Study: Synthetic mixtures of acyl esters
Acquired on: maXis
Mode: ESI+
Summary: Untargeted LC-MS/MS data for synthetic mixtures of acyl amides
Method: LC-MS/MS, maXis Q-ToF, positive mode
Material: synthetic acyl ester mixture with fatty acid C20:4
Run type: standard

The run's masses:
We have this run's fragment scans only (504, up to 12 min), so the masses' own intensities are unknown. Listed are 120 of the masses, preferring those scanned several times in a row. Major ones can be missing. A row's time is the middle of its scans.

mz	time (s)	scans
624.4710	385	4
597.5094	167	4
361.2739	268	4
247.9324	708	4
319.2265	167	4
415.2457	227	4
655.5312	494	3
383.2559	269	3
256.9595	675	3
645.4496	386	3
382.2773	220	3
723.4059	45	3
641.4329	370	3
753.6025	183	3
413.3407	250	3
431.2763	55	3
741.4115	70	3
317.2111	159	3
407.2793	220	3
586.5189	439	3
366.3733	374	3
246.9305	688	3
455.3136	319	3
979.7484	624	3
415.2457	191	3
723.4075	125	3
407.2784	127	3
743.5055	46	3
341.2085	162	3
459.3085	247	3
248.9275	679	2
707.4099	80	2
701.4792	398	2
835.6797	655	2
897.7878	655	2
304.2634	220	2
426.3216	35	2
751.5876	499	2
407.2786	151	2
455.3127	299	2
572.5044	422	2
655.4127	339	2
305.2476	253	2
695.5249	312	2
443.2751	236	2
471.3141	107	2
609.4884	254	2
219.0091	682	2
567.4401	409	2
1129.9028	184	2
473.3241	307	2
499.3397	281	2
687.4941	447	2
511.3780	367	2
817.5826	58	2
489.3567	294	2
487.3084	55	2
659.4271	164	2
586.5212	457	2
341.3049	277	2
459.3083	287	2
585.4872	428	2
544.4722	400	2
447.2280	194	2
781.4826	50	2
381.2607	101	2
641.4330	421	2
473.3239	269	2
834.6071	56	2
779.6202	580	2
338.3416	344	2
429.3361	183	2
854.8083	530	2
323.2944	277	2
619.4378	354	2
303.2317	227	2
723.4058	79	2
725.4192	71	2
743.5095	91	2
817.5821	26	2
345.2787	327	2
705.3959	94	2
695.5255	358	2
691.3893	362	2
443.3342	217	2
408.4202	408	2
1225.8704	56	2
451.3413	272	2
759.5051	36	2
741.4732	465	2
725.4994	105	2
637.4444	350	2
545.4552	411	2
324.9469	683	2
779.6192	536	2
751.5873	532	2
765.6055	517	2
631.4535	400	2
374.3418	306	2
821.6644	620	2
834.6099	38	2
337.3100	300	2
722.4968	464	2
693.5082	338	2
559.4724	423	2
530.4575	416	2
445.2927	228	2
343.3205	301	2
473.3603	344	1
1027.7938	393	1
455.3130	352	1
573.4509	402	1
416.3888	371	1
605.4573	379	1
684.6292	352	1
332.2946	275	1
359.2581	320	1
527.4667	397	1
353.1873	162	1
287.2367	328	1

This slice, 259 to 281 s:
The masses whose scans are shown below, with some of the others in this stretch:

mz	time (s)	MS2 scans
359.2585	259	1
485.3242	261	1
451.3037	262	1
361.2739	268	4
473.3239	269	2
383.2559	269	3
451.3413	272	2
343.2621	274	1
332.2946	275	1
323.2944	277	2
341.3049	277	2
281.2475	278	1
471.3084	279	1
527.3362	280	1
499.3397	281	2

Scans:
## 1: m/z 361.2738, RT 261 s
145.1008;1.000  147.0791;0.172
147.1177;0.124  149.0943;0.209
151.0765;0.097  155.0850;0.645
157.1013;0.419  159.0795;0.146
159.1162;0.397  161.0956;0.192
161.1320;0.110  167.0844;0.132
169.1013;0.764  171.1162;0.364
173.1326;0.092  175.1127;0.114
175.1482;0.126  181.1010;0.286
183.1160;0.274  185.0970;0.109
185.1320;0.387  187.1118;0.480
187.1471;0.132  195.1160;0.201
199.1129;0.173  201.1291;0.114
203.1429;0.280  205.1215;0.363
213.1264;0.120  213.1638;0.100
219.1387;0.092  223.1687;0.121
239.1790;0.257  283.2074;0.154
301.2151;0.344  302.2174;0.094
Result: C23H37O3+; most likely C23H36O3 as [M+H]+. No structure assigned.
Peak formulas, by exact mass:
m/z 147.0791 C10H11O+
m/z 155.0850 C12H11+
m/z 159.0795 C11H11O+
m/z 161.0956 C11H13O+
m/z 167.0844 C13H11+
m/z 169.1013 C13H13+
m/z 171.1162 C13H15+
m/z 173.1326 C13H17+
m/z 175.1482 C13H19+
m/z 181.1010 C14H13+
m/z 183.1160 C14H15+
m/z 185.1320 C14H17+
m/z 187.1118 C13H15O+
m/z 187.1471 C14H19+
m/z 195.1160 C15H15+
m/z 203.1429 C14H19O+
m/z 205.1215 C13H17O2+
m/z 213.1638 C16H21+
m/z 223.1687 C14H23O2+
m/z 301.2151 C20H29O2+

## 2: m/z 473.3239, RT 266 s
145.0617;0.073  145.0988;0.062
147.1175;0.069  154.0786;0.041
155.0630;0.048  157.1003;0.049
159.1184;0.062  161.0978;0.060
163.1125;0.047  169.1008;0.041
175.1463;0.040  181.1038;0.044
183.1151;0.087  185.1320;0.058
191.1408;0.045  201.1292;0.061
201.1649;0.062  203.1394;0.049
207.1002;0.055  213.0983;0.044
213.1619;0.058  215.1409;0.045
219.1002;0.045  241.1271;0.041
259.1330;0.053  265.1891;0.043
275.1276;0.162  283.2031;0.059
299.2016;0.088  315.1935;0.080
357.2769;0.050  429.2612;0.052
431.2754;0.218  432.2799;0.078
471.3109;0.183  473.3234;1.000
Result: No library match. No formula scored well. Mass differences fit C3H6 to 431.2754. Small ions: 169.1008 C13H13+.

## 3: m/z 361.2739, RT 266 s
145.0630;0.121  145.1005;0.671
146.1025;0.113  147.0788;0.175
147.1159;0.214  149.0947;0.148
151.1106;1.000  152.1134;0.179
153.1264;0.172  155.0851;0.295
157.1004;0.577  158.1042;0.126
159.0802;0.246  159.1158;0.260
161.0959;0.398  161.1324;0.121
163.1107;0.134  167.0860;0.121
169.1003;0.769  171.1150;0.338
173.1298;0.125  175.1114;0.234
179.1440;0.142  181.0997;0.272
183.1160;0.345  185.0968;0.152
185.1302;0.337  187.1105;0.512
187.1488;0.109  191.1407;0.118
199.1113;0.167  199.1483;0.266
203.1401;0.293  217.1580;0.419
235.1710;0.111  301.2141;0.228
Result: A weak lead: FA 20:5;O ester of isopropanol, C23H36O3, [M+H]+.
Peak formulas, by exact mass:
m/z 147.1159 C11H15+
m/z 149.0947 C10H13O+
m/z 151.1106 C10H15O+
m/z 153.1264 C10H17O+
m/z 155.0851 C12H11+
m/z 159.0802 C11H11O+
m/z 161.0959 C11H13O+
m/z 163.1107 C11H15O+
m/z 169.1003 C13H13+
m/z 175.1114 C12H15O+
m/z 181.0997 C14H13+
m/z 183.1160 C14H15+
m/z 187.1105 C13H15O+
m/z 199.1483 C15H19+
m/z 217.1580 C15H21O+
m/z 301.2141 C20H29O2+

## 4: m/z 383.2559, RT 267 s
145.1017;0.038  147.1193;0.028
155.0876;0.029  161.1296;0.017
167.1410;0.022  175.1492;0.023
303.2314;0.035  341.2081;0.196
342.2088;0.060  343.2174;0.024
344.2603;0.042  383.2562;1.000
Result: Comes out with scan 3, and the two masses fit one molecule, C23H36O3, as [M+H]+ there and [M+Na]+ here. The ion is then C23H36NaO3+.
Peak formulas, by exact mass:
m/z 167.1410 C9H20NaO+
m/z 303.2314 C20H31O2+
m/z 341.2081 C20H30NaO3+
m/z 383.2562 C23H36NaO3+ precursor

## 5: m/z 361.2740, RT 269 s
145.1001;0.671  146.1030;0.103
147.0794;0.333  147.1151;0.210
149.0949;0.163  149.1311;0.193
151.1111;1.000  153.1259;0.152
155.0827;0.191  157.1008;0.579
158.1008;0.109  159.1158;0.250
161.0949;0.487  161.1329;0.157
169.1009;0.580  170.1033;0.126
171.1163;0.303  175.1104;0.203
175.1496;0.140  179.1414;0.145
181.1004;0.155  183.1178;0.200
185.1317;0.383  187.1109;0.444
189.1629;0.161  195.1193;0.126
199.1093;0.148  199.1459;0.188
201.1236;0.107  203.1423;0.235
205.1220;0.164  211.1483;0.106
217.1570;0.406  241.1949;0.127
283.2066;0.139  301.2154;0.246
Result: A weak lead: FA 20:5;O ester of isopropanol, C23H36O3, [M+H]+.
Peak formulas, by exact mass:
m/z 147.0794 C10H11O+
m/z 149.0949 C10H13O+
m/z 151.1111 C10H15O+
m/z 153.1259 C10H17O+
m/z 161.0949 C11H13O+
m/z 169.1009 C13H13+
m/z 171.1163 C13H15+
m/z 175.1104 C12H15O+
m/z 181.1004 C14H13+
m/z 185.1317 C14H17+
m/z 187.1109 C13H15O+
m/z 189.1629 C14H21+
m/z 203.1423 C14H19O+
m/z 205.1220 C13H17O2+
m/z 217.1570 C15H21O+
m/z 241.1949 C18H25+
m/z 301.2154 C20H29O2+

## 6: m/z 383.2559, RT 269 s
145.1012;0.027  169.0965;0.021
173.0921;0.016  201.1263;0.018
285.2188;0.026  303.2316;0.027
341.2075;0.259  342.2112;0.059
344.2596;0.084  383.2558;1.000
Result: Elutes with scan 3, and the two masses fit one molecule, C23H36O3, as [M+H]+ there and [M+Na]+ here. So this ion is probably C23H36NaO3+.
Peak formulas, by exact mass:
m/z 173.0921 C10H14NaO+
m/z 201.1263 C14H17O+
m/z 285.2188 C18H30NaO+
m/z 303.2316 C20H31O2+
m/z 341.2075 C20H30NaO3+
m/z 383.2558 C23H36NaO3+ precursor

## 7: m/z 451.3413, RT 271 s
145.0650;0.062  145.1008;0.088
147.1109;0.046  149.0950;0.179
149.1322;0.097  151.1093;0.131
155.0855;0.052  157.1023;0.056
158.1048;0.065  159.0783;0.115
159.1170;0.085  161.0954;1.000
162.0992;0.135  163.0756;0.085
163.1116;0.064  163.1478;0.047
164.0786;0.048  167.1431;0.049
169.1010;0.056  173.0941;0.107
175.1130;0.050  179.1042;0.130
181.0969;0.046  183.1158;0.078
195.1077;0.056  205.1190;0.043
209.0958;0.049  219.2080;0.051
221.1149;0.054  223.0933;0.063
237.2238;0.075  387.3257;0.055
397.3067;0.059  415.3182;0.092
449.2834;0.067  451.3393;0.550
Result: Ion formula probably C27H47O5+.
Structure candidates for C27H46O5 [M+H]+, most likely first:
CC(C)CCCC(C)C1CCC(C2=CC(O)C3(O)CC(O)CCC3(C)C2=O)C1(C)CCO (0.14)
CC(C)C(=O)CCC(C)C1CCC2C3CC(O)C4(O)CC(O)CCC4(CO)C3CCC12C (0.03)
other (0.83)
Peak formulas, by exact mass:
m/z 145.0650 C10H9O+
m/z 149.0950 C10H13O+
m/z 155.0855 C12H11+
m/z 161.0954 C11H13O+
m/z 163.0756 C10H11O2+
m/z 163.1116 C11H15O+
m/z 163.1478 C12H19+
m/z 167.1431 C11H19O+
m/z 169.1010 C13H13+
m/z 183.1158 C14H15+
m/z 209.0958 C15H13O+
m/z 387.3257 C26H43O2+
m/z 415.3182 C27H43O3+
m/z 451.3393 C27H47O5+ precursor

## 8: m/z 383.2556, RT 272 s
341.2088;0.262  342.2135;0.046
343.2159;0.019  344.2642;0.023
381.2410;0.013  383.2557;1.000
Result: Appears at about the same time as scan 3, and the two masses fit one molecule, C23H36O3, as [M+H]+ there and [M+Na]+ here. That would make the ion C23H36NaO3+.
Peak formulas, by exact mass:
m/z 341.2088 C20H30NaO3+
m/z 383.2557 C23H36NaO3+ precursor

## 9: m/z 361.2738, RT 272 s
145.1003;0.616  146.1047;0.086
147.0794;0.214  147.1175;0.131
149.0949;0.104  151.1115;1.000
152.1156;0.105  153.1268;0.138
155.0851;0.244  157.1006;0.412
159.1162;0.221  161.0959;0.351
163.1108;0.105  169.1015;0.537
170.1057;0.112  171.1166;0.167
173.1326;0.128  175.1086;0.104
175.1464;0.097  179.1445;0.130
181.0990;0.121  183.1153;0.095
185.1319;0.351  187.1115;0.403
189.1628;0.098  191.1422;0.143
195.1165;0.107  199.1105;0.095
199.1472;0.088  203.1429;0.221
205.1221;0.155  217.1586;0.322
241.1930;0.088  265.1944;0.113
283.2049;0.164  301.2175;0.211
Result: A weak lead: FA 20:5;O ester of isopropanol, C23H36O3, [M+H]+.
Peak formulas, by exact mass:
m/z 147.0794 C10H11O+
m/z 149.0949 C10H13O+
m/z 151.1115 C10H15O+
m/z 153.1268 C10H17O+
m/z 155.0851 C12H11+
m/z 161.0959 C11H13O+
m/z 163.1108 C11H15O+
m/z 169.1015 C13H13+
m/z 171.1166 C13H15+
m/z 173.1326 C13H17+
m/z 183.1153 C14H15+
m/z 185.1319 C14H17+
m/z 187.1115 C13H15O+
m/z 189.1628 C14H21+
m/z 191.1422 C13H19O+
m/z 195.1165 C15H15+
m/z 199.1472 C15H19+
m/z 203.1429 C14H19O+
m/z 205.1221 C13H17O2+
m/z 217.1586 C15H21O+
m/z 265.1944 C20H25+
m/z 283.2049 C20H27O+

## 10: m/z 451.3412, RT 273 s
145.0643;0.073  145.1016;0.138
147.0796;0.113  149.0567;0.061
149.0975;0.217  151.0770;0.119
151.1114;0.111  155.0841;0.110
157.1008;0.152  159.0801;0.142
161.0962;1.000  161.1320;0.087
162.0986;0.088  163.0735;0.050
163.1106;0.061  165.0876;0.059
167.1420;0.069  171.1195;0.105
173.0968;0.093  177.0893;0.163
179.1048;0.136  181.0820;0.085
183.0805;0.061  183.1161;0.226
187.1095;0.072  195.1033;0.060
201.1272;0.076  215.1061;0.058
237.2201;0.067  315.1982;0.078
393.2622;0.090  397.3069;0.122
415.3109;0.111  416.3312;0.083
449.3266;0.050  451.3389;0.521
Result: Ion formula probably C27H47O5+.
Peak formulas, by exact mass:
m/z 145.0643 C10H9O+
m/z 147.0796 C10H11O+
m/z 151.1114 C10H15O+
m/z 155.0841 C12H11+
m/z 159.0801 C11H11O+
m/z 161.0962 C11H13O+
m/z 163.1106 C11H15O+
m/z 167.1420 C11H19O+
m/z 183.0805 C13H11O+
m/z 183.1161 C14H15+
m/z 201.1272 C14H17O+
m/z 215.1061 C14H15O2+
m/z 237.2201 C16H29O+
m/z 393.2622 C23H37O5+
m/z 397.3069 C27H41O2+
m/z 451.3389 C27H47O5+ precursor

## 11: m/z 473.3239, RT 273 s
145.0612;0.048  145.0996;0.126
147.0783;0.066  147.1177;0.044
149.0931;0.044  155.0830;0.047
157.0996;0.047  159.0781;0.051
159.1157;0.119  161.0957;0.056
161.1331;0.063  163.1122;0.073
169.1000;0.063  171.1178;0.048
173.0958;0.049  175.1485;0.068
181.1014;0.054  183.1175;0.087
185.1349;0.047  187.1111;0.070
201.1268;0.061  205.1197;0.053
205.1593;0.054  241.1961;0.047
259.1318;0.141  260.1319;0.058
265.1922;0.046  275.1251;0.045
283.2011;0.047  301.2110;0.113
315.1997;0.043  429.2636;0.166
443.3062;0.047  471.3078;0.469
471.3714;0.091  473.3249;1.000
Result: Ion formula probably C27H46NaO5+.

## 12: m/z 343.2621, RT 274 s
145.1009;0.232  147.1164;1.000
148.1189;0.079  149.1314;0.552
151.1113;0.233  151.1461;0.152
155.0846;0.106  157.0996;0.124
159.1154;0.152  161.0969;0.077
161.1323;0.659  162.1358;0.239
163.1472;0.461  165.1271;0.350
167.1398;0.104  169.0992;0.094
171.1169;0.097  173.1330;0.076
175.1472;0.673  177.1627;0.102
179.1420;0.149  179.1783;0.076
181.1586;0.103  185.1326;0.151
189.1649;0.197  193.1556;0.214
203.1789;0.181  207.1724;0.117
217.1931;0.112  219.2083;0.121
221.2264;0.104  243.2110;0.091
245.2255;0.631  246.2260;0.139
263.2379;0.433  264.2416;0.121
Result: Ion formula probably C23H35O2+. Another ion of the same compound would help confirm this.
Peak formulas, by exact mass:
m/z 147.1164 C11H15+
m/z 151.1113 C10H15O+
m/z 155.0846 C12H11+
m/z 163.1472 C12H19+
m/z 165.1271 C11H17O+
m/z 171.1169 C13H15+
m/z 175.1472 C13H19+
m/z 177.1627 C13H21+
m/z 179.1420 C12H19O+
m/z 179.1783 C13H23+
m/z 181.1586 C12H21O+
m/z 185.1326 C14H17+
m/z 203.1789 C15H23+
m/z 221.2264 C16H29+
m/z 243.2110 C18H27+
m/z 245.2255 C18H29+

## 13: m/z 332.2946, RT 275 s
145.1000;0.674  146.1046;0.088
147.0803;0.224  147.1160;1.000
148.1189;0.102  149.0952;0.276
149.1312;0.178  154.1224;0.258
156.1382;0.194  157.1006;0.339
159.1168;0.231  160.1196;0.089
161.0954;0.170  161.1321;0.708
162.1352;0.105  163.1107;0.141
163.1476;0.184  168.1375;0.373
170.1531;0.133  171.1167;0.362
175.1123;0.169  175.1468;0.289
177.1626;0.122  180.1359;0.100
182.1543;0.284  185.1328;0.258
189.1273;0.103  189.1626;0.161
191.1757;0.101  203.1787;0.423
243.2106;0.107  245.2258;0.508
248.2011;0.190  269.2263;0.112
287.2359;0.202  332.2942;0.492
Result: A weak lead: FA 20:4 amide of dimethylamine, C22H37NO, [M+H]+.
Peak formulas, by exact mass:
m/z 147.0803 C10H11O+
m/z 147.1160 C11H15+
m/z 149.0952 C10H13O+
m/z 154.1224 C9H16NO+
m/z 156.1382 C9H18NO+
m/z 161.0954 C11H13O+
m/z 163.1107 C11H15O+
m/z 163.1476 C12H19+
m/z 168.1375 C10H18NO+
m/z 170.1531 C10H20NO+
m/z 171.1167 C13H15+
m/z 175.1468 C13H19+
m/z 177.1626 C13H21+
m/z 182.1543 C11H20NO+
m/z 189.1273 C13H17O+
m/z 189.1626 C14H21+
m/z 203.1787 C15H23+
m/z 243.2106 C18H27+
m/z 245.2258 C18H29+
m/z 248.2011 C16H26NO+
m/z 269.2263 C20H29+
m/z 287.2359 C20H31O+
m/z 332.2942 C22H38NO+ precursor

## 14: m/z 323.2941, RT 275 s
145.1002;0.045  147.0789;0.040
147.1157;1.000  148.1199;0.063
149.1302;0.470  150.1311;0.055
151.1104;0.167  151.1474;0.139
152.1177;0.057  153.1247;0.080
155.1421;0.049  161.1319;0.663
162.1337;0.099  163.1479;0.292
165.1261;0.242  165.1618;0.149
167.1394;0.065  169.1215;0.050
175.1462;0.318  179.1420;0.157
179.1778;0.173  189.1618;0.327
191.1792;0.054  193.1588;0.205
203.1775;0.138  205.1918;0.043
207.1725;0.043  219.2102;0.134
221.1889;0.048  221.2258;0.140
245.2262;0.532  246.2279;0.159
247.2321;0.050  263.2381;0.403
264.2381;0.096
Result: A weak lead: FA 18:2 ester of isopropanol, C21H38O2, [M+H]+.
Peak formulas, by exact mass:
m/z 147.1157 C11H15+
m/z 151.1104 C10H15O+
m/z 151.1474 C11H19+
m/z 155.1421 C10H19O+
m/z 163.1479 C12H19+
m/z 165.1261 C11H17O+
m/z 169.1215 C10H17O2+
m/z 179.1420 C12H19O+
m/z 179.1778 C13H23+
m/z 191.1792 C14H23+
m/z 193.1588 C13H21O+
m/z 219.2102 C16H27+
m/z 221.1889 C15H25O+
m/z 221.2258 C16H29+
m/z 245.2262 C18H29+

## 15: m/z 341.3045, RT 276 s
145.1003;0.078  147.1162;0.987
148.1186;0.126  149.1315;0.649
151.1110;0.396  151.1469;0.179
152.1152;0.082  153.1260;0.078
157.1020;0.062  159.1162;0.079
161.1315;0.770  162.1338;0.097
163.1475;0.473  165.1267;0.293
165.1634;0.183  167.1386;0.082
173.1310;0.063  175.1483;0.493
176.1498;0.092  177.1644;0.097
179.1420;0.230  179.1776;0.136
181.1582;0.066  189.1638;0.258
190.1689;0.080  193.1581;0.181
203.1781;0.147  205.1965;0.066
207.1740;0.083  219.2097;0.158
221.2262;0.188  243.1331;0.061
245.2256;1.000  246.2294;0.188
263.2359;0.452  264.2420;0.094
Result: C21H41O3+; most likely C21H40O3 as [M+H]+. No structure assigned. Class: Fatty Acyls.
Structure candidates for C21H40O3 [M+H]+, most likely first:
12-propan-2-yloxyoctadec-9-enoic acid, CCCCCCC(CC=CCCCCCCCC(=O)O)OC(C)C (0.10)
other (0.90)
Peak formulas, by exact mass:
m/z 147.1162 C11H15+
m/z 151.1110 C10H15O+
m/z 151.1469 C11H19+
m/z 153.1260 C10H17O+
m/z 163.1475 C12H19+
m/z 165.1267 C11H17O+
m/z 165.1634 C12H21+
m/z 173.1310 C13H17+
m/z 175.1483 C13H19+
m/z 179.1420 C12H19O+
m/z 181.1582 C12H21O+
m/z 221.2262 C16H29+
m/z 245.2256 C18H29+
m/z 263.2359 C18H31O+

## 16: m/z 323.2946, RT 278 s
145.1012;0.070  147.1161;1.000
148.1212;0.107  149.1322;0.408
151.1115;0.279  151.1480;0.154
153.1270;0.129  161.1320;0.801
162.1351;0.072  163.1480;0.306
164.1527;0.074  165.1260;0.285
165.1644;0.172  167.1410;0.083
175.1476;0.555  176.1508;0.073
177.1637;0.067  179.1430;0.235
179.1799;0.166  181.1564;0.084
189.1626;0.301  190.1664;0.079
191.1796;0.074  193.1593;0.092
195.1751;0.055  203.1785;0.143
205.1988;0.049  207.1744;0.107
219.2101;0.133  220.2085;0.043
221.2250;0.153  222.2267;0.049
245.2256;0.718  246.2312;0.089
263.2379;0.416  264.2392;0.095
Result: Comes out with scan 15, and the two masses fit one molecule, C21H40O3, as [M+H]+ there and [M+H-H2O]+ here. Going by this scan only: A weak lead: FA 18:2 ester of isopropanol, C21H38O2, [M+H]+.
Peak formulas, by exact mass:
m/z 147.1161 C11H15+
m/z 151.1115 C10H15O+
m/z 151.1480 C11H19+
m/z 153.1270 C10H17O+
m/z 163.1480 C12H19+
m/z 165.1260 C11H17O+
m/z 175.1476 C13H19+
m/z 177.1637 C13H21+
m/z 179.1430 C12H19O+
m/z 191.1796 C14H23+
m/z 207.1744 C14H23O+
m/z 219.2101 C16H27+
m/z 221.2250 C16H29+
m/z 245.2256 C18H29+

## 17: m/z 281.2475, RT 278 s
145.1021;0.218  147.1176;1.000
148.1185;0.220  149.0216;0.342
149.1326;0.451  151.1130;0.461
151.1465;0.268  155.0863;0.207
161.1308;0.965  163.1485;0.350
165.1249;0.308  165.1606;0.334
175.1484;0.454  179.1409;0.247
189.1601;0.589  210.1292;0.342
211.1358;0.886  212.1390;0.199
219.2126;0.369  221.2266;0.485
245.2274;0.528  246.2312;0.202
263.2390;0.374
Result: Ion formula probably C18H33O2+. May be an in-source fragment. Some main peaks are unassigned, so the spectrum may be mixed.

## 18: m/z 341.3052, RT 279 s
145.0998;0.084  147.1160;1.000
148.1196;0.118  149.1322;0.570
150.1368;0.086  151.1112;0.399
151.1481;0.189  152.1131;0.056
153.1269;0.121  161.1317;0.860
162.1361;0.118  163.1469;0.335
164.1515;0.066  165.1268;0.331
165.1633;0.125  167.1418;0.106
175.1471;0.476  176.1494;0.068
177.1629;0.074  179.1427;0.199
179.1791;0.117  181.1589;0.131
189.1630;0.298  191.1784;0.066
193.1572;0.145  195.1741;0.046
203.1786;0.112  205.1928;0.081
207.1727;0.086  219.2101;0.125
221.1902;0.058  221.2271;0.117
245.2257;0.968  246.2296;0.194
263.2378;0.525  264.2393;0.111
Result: C21H41O3+; most likely C21H40O3 as [M+H]+. No structure assigned. Class: Fatty Acyls.
Structure candidates for C21H40O3 [M+H]+, most likely first:
12-propan-2-yloxyoctadec-9-enoic acid, CCCCCCC(CC=CCCCCCCCC(=O)O)OC(C)C (0.10)
other (0.90)
Peak formulas, by exact mass:
m/z 147.1160 C11H15+
m/z 151.1112 C10H15O+
m/z 151.1481 C11H19+
m/z 153.1269 C10H17O+
m/z 163.1469 C12H19+
m/z 165.1268 C11H17O+
m/z 165.1633 C12H21+
m/z 167.1418 C11H19O+
m/z 175.1471 C13H19+
m/z 177.1629 C13H21+
m/z 179.1427 C12H19O+
m/z 179.1791 C13H23+
m/z 181.1589 C12H21O+
m/z 195.1741 C13H23O+
m/z 245.2257 C18H29+

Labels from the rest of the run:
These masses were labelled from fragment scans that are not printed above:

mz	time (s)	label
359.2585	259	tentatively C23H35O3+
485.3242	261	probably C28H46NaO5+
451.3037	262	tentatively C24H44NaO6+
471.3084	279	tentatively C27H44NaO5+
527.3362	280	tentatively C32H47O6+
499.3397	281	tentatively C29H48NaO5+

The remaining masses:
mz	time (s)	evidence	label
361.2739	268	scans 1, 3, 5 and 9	tentatively FA 20:5;O ester of isopropanol, C23H36O3 [M+H]+
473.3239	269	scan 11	tentatively C27H46NaO5+
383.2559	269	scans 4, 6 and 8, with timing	probably [M+Na]+ of the molecule that gives 361.2739 (tentatively FA 20:5;O ester of isopropanol)
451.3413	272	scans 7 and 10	tentatively C27H47O5+
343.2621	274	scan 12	tentatively C23H35O2+
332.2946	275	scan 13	tentatively FA 20:4 amide of dimethylamine, C22H37NO [M+H]+
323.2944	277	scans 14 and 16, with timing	tentatively FA 18:2 ester of isopropanol, C21H38O2 [M+H]+, though it may just be [M+H-H2O]+ of the molecule that gives 341.3049 (C21H40O3)
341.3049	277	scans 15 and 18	probably C21H40O3 [M+H]+
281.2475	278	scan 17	tentatively C18H33O2+ (the spectrum may be mixed)

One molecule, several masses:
- At 268 s, 2 masses probably come from one molecule, tentatively FA 20:5;O ester of isopropanol (C23H36O3): 361.2739 [M+H]+ and 383.2559 [M+Na]+.